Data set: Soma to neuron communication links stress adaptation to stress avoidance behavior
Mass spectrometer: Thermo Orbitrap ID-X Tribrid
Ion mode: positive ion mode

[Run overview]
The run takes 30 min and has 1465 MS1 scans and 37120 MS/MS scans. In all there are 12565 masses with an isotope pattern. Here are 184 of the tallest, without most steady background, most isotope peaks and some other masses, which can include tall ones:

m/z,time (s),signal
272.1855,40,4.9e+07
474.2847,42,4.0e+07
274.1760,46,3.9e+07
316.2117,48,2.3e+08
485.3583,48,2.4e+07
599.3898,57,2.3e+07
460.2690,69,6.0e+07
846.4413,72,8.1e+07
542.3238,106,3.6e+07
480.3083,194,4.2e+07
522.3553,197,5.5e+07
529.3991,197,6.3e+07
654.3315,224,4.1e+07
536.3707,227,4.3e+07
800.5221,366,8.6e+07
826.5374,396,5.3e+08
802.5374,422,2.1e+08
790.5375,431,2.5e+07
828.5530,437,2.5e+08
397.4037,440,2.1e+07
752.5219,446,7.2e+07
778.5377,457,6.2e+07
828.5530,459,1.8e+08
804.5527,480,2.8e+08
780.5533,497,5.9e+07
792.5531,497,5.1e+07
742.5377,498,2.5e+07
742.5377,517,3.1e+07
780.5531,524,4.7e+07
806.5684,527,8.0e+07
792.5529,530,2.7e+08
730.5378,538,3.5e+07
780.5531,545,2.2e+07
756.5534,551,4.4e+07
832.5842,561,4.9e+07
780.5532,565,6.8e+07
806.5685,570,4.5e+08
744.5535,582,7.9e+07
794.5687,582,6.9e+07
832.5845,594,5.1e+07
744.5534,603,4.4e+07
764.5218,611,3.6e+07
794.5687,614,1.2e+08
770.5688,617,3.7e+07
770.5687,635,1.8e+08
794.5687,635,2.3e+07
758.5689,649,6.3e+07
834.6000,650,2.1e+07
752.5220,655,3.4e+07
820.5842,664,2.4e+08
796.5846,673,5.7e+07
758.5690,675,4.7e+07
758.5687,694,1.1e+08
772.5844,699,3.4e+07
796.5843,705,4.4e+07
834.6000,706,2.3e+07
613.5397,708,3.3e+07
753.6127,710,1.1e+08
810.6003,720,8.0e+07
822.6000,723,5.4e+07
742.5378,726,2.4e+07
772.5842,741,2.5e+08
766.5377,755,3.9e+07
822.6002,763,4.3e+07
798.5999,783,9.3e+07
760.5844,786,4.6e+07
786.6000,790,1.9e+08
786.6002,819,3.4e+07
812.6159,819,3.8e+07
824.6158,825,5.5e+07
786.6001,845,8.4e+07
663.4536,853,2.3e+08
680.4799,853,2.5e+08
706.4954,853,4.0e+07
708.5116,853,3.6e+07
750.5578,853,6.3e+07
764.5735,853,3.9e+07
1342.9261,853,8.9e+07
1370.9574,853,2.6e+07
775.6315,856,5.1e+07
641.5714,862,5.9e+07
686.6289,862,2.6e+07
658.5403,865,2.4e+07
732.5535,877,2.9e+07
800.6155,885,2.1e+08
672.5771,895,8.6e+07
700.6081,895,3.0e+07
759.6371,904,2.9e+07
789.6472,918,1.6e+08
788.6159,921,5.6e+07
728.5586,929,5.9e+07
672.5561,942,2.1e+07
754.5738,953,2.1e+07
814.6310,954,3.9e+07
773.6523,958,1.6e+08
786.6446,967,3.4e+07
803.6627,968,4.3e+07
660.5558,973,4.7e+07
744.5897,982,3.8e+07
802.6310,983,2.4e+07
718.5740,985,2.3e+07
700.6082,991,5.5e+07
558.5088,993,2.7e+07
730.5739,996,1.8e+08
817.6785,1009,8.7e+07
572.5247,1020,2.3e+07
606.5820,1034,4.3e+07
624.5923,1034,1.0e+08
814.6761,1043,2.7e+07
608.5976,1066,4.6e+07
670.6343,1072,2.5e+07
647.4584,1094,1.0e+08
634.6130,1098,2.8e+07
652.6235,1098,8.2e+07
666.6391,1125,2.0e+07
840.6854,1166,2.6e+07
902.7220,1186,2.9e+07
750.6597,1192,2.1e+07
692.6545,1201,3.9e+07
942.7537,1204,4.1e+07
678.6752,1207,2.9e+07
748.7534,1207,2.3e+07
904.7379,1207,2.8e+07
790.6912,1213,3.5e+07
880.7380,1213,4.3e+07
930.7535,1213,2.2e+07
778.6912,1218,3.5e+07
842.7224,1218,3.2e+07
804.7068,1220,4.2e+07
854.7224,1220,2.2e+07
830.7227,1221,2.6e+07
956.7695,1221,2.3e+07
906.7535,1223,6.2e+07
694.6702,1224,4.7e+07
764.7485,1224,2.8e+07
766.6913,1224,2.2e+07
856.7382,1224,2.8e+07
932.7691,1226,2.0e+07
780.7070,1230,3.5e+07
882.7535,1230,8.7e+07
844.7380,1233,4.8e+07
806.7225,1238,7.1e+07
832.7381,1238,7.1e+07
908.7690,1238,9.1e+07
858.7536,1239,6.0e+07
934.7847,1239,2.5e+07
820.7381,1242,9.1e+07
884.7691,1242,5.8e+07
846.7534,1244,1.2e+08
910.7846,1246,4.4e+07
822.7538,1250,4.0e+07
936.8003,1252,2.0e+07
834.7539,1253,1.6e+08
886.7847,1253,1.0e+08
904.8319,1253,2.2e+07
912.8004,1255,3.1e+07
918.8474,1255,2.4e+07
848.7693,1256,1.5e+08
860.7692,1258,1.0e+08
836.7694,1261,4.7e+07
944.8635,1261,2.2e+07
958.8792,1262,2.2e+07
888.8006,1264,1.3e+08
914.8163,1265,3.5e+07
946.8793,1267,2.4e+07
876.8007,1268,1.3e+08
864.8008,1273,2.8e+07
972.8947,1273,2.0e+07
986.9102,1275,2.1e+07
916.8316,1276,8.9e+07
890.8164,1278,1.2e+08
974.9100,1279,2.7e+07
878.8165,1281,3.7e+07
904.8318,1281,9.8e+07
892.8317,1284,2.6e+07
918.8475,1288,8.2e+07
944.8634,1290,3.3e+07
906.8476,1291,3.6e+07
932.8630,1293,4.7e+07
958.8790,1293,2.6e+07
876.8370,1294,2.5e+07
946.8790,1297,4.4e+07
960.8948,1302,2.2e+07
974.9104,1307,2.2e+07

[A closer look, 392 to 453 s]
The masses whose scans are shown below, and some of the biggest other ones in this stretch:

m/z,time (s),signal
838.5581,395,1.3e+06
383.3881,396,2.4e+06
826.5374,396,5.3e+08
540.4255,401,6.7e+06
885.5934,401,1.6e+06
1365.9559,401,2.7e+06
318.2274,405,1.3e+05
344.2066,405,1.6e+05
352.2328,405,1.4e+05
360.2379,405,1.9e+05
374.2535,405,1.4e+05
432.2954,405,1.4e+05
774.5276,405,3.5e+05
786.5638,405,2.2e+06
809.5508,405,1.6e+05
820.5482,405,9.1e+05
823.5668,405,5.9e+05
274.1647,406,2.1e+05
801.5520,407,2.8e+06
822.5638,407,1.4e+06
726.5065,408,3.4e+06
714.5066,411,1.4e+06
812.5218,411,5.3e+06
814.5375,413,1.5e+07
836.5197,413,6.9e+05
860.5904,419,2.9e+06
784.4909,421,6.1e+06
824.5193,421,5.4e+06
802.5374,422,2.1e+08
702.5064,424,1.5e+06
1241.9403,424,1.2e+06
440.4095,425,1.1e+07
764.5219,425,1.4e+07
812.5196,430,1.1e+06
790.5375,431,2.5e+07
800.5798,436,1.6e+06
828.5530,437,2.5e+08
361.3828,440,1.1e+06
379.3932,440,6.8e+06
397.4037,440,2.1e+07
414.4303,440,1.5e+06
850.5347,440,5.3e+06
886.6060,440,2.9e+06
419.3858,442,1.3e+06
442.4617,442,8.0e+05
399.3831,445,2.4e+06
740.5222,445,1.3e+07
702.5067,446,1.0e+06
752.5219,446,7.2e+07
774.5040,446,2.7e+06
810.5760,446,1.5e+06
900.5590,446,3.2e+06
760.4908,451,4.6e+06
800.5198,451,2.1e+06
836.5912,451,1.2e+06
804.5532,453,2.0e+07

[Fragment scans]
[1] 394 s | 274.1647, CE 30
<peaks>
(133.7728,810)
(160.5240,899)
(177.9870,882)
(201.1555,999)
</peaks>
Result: The ion is C13H24NO5+. This scan alone may not settle the call. Much of the strong signal is not assigned to this ion.

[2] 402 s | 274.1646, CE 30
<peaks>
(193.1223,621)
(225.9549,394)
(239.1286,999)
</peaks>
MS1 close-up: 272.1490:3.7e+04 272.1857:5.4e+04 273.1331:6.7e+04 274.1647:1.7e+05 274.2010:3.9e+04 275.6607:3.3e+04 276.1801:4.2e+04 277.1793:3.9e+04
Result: The ion is C13H24NO5+. This scan alone may not settle the call.

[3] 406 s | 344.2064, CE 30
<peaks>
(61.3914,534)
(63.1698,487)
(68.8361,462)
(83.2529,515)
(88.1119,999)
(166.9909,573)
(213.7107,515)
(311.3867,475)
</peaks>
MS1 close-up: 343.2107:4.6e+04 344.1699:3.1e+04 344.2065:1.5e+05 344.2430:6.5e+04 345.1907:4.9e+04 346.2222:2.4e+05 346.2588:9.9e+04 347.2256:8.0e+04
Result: Ion formula probably C17H30NO6+. This ion alone may not settle the call. Much of the strong signal is not assigned to this ion.

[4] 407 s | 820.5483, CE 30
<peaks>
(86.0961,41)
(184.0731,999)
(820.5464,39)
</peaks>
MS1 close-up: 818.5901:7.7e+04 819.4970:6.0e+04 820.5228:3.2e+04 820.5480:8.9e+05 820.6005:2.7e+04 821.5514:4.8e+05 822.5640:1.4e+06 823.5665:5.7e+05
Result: Probably PC 38:7;O, C46H78NO9P, as [M+H]+.
Peak formulas, by exact mass:
- 820.5464 = C46H79NO9P+ (precursor)
- 184.0731 = C5H15NO4P+
- 86.0961 = C5H12N+

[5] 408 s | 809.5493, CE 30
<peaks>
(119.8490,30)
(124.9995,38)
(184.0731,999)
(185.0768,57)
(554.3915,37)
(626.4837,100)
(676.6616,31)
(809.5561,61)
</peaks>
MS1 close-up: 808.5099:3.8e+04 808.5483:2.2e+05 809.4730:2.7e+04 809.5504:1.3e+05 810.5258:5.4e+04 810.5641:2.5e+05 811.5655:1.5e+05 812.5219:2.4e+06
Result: Ion formula probably C45H79NO9P+.

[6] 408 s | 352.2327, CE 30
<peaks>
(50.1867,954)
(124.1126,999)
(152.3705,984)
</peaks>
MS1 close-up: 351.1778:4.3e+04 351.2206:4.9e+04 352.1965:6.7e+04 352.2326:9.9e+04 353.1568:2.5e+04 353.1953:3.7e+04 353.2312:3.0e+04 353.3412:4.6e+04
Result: The ion is C16H34NO7+. This ion alone may not settle the call. Much of the strong signal is not assigned to this ion.

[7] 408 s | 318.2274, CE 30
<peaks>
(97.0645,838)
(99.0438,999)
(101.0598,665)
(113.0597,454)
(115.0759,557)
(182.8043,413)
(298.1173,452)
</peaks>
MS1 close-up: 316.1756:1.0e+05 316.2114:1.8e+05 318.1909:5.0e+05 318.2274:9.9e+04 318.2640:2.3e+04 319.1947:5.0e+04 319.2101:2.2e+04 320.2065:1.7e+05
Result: Ion formula probably C16H32NO5+. The spectrum may be mixed.
Peak formulas, by exact mass:
- 115.0759 = C6H11O2+
- 113.0597 = C6H9O2+
- 101.0598 = C5H9O2+
- 99.0438 = C5H7O2+
- 97.0645 = C6H9O+

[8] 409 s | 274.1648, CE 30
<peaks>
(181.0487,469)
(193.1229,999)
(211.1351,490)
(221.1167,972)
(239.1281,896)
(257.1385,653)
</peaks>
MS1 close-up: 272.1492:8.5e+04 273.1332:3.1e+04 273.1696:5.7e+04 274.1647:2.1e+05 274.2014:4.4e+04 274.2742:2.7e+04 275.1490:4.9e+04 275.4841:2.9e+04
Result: C13H24NO5+; most likely C13H20O5 as [M+NH4]+. No structure assigned.
Peak formulas, by exact mass:
- 257.1385 = C13H21O5+ loss of NH3
- 239.1281 = C13H19O4+ loss of H2O + NH3
- 221.1167 = C13H17O3+ loss of 2 H2O + NH3

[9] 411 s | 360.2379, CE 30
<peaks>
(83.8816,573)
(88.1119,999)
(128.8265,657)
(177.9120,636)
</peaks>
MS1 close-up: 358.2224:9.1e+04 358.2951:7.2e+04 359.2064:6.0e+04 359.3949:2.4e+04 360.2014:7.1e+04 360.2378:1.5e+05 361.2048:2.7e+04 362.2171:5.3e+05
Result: Ion formula probably C18H34NO6+. This scan alone may not settle the call. Much of the strong signal is not assigned to this ion.

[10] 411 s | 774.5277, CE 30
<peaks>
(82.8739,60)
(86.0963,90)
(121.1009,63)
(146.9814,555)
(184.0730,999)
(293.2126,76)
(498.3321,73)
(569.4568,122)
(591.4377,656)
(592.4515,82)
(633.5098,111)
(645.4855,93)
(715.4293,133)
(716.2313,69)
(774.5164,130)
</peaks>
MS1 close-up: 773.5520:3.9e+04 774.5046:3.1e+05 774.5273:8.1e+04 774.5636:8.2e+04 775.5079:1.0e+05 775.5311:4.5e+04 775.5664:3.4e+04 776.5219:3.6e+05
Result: Ion formula probably C41H77NO10P+. The spectrum may be mixed.
Peak formulas, by exact mass:
- 645.4855 = C36H70O7P+
- 498.3321 = C27H49NO5P+
- 184.0730 = C5H15NO4P+
- 121.1009 = C9H13+
- 86.0963 = C5H12N+

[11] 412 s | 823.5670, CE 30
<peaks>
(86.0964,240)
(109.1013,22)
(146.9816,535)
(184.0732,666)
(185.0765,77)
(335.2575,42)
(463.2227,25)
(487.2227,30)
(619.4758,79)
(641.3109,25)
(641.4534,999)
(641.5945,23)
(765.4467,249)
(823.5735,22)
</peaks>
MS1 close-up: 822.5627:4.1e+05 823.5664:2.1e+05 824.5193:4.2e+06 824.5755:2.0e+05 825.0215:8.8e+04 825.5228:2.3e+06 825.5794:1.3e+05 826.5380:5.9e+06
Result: Tentatively the lipid PC 38:6;O (C46H80NO9P, [M+H]+). What was isolated is the M+1 isotope of that ion.

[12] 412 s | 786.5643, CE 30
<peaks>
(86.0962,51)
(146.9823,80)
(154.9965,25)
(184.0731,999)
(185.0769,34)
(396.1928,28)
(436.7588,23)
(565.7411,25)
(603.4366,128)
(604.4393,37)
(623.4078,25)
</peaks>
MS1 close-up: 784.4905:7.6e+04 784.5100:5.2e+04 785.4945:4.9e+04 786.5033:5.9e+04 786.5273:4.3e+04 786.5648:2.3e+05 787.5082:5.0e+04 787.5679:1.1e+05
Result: Ion formula probably C43H81NO9P+.
Peak formulas, by exact mass:
- 603.4366 = C33H64O7P+
- 184.0731 = C5H15NO4P+
- 86.0962 = C5H12N+

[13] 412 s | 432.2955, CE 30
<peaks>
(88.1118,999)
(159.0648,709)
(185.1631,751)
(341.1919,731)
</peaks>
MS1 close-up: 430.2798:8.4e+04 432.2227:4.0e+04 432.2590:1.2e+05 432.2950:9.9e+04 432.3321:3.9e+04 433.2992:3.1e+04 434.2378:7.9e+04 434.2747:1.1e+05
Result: Ion formula probably C22H42NO7+. This scan alone may not settle the call. The spectrum may be mixed.
Peak formulas, by exact mass:
- 159.0648 = C7H11O4+
- 88.1118 = C5H14N+

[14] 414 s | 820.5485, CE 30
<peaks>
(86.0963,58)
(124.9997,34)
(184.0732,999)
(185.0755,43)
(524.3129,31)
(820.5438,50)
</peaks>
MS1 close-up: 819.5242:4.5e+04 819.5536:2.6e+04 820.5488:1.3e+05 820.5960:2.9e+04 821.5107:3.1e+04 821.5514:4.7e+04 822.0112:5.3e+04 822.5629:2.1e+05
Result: Probably PC 38:7;O, C46H78NO9P, as [M+H]+.
Peak formulas, by exact mass:
- 820.5438 = C46H79NO9P+ (precursor)
- 184.0732 = C5H15NO4P+
- 86.0963 = C5H12N+

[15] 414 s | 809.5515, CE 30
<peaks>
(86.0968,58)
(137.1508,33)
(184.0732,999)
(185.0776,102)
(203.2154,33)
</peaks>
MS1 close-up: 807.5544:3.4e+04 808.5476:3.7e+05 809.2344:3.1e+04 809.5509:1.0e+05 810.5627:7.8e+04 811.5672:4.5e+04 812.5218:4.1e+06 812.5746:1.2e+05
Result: Ion formula probably C45H79NO9P+.

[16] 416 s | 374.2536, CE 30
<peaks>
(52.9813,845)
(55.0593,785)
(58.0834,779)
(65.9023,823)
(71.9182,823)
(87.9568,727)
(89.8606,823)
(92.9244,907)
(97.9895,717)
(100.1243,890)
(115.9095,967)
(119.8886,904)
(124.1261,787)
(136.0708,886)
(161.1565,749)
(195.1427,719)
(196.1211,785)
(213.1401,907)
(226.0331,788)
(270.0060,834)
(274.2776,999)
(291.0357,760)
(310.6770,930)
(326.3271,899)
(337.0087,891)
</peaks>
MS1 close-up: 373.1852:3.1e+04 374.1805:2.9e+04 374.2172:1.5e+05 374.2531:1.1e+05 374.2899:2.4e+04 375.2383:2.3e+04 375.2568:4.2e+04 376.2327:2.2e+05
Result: Ion formula probably C19H36NO6+. This scan alone may not settle the call. Much of the strong signal is not assigned to this ion. The spectrum may be mixed.

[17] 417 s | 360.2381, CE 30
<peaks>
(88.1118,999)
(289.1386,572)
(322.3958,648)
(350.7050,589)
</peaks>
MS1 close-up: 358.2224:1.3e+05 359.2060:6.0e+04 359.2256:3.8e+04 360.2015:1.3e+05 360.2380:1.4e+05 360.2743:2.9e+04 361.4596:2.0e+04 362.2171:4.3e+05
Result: Ion formula probably C18H34NO6+. This scan alone may not settle the call. Much of the strong signal is not assigned to this ion. The spectrum may be mixed.

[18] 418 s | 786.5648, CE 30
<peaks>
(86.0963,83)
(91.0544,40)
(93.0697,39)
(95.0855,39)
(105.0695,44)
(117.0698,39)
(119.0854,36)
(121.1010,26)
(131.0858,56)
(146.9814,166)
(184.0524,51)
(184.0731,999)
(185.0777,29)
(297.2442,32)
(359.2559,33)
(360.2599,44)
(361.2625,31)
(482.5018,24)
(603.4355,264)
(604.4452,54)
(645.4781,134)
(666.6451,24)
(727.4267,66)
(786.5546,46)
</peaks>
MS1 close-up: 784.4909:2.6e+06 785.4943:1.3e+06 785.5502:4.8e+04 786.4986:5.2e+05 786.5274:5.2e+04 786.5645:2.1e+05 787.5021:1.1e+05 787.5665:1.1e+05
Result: Ion formula probably C43H81NO9P+. The spectrum may be mixed.
Peak formulas, by exact mass:
- 786.5546 = C43H81NO9P+ (precursor)
- 603.4355 = C33H64O7P+
- 184.0731 = C5H15NO4P+
- 131.0858 = C10H11+
- 105.0695 = C8H9+
- 91.0544 = C7H7+
- 86.0963 = C5H12N+

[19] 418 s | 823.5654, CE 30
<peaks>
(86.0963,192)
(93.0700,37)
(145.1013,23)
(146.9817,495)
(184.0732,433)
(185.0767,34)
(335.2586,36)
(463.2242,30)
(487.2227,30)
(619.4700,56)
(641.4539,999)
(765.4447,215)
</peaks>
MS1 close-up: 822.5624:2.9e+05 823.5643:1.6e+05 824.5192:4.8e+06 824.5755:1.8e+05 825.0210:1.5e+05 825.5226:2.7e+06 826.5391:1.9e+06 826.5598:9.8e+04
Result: Tentatively the lipid PC 38:6;O (C46H80NO9P, [M+H]+). What was isolated is the M+1 isotope of that ion.

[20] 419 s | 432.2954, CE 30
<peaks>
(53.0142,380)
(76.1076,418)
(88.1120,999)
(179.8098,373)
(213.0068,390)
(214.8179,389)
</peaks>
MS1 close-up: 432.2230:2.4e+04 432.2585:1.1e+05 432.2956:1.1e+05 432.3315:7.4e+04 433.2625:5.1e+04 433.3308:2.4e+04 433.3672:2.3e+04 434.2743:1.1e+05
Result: Ion formula probably C22H42NO7+. This scan alone may not settle the call. Much of the strong signal is not assigned to this ion. The spectrum may be mixed.

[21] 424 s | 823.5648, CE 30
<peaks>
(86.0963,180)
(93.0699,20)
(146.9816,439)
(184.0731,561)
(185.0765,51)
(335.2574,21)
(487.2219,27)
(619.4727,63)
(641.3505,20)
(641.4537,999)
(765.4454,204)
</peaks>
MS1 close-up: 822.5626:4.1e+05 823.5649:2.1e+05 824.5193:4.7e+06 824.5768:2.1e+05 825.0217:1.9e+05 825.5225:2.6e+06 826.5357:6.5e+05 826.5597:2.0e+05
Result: Tentatively the lipid PC 38:6;O (C46H80NO9P, [M+H]+). What was isolated is the M+1 isotope of that ion.

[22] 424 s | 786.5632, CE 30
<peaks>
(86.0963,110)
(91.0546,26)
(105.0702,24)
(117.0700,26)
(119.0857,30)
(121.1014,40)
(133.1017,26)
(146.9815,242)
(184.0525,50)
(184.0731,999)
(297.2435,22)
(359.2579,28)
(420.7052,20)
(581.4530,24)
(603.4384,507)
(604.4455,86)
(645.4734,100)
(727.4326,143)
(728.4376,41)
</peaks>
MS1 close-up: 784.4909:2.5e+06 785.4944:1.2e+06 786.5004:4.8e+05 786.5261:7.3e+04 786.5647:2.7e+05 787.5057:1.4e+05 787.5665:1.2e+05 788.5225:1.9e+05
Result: Ion formula probably C43H81NO9P+. The spectrum may be mixed.
Peak formulas, by exact mass:
- 603.4384 = C33H64O7P+
- 184.0731 = C5H15NO4P+
- 121.1014 = C9H13+
- 86.0963 = C5H12N+

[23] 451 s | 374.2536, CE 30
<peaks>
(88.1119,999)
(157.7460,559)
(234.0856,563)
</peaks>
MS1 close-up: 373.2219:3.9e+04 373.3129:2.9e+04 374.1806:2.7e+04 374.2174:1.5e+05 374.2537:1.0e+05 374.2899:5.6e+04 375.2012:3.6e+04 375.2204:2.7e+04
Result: Ion formula probably C19H36NO6+. This scan alone may not settle the call. Much of the strong signal is not assigned to this ion. The spectrum may be mixed.

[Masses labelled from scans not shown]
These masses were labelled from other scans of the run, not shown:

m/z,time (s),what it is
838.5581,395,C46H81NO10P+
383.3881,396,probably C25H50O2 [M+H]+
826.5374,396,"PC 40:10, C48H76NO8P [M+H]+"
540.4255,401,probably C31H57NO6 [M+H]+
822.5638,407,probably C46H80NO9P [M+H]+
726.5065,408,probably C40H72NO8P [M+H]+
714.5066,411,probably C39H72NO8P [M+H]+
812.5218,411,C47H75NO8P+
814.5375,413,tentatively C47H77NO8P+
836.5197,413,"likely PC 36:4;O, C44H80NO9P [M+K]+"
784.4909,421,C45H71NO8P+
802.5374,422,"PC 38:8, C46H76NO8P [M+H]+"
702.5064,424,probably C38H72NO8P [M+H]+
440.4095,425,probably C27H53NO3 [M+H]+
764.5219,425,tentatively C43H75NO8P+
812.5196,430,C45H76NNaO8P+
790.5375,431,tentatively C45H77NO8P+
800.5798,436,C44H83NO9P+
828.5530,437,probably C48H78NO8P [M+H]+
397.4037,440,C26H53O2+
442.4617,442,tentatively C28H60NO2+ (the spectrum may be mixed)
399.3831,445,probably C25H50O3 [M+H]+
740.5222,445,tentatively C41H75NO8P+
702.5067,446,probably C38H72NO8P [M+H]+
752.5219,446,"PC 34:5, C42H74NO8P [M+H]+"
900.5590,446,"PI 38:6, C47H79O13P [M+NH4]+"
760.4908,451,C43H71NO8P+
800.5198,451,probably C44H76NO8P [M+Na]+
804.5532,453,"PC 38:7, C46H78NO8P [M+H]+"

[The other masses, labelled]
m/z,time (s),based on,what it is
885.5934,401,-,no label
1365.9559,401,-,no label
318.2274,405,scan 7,tentatively C16H32NO5+ (the spectrum may be mixed)
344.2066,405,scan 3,tentatively C17H30NO6+ (the spectrum may be mixed)
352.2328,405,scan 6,probably C16H34NO7+ (the spectrum may be mixed)
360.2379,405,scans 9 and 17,tentatively C18H34NO6+ (the spectrum may be mixed)
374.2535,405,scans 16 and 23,tentatively C19H36NO6+ (the spectrum may be mixed)
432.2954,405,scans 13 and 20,tentatively C22H42NO7+ (the spectrum may be mixed)
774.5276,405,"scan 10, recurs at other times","tentatively C41H77NO10P+ (the spectrum may be mixed) (perhaps background, or a peak's tail)"
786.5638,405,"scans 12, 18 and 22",tentatively C43H81NO9P+
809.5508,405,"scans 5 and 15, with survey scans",probably an isotope peak of 808.5479
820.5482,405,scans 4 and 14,"likely PC 38:7;O, C46H78NO9P [M+H]+"
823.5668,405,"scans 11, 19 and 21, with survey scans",probably an isotope peak of 822.5638
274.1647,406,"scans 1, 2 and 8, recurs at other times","probably C13H20O5 [M+NH4]+ (perhaps background, or a peak's tail)"
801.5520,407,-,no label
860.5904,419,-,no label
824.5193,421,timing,probably [M+Na]+ of the molecule that gives 802.5374 (PC 38:8)
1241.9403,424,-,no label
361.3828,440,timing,probably [M+H-2H2O]+ of the molecule that gives 397.4037 (C26H52O2)
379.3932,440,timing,probably [M+H-H2O]+ of the molecule that gives 397.4037 (C26H52O2)
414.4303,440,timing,probably [M+NH4]+ of the molecule that gives 397.4037 (C26H52O2)
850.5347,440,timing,probably [M+Na]+ of the molecule that gives 828.5530 (C48H78NO8P)
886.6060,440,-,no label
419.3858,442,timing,probably [M+Na]+ of the molecule that gives 397.4037 (C26H52O2)
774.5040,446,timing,probably [M+Na]+ of the molecule that gives 752.5219 (PC 34:5)
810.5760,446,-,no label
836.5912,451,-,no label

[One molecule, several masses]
- At 422 s, 2 masses probably come from one molecule, PC 38:8 (C46H76NO8P): 802.5374 [M+H]+ and 824.5193 [M+Na]+.
- At 437 s, 2 masses probably come from one molecule, C48H78NO8P: 828.5530 [M+H]+ and 850.5347 [M+Na]+.
- At 440 s, 5 masses probably come from one molecule, C26H52O2: 397.4037 [M+H]+, 419.3858 [M+Na]+, 414.4303 [M+NH4]+, 379.3932 [M+H-H2O]+ and 361.3828 [M+H-2H2O]+.
- At 446 s, 2 masses probably come from one molecule, PC 34:5 (C42H74NO8P): 752.5219 [M+H]+ and 774.5040 [M+Na]+.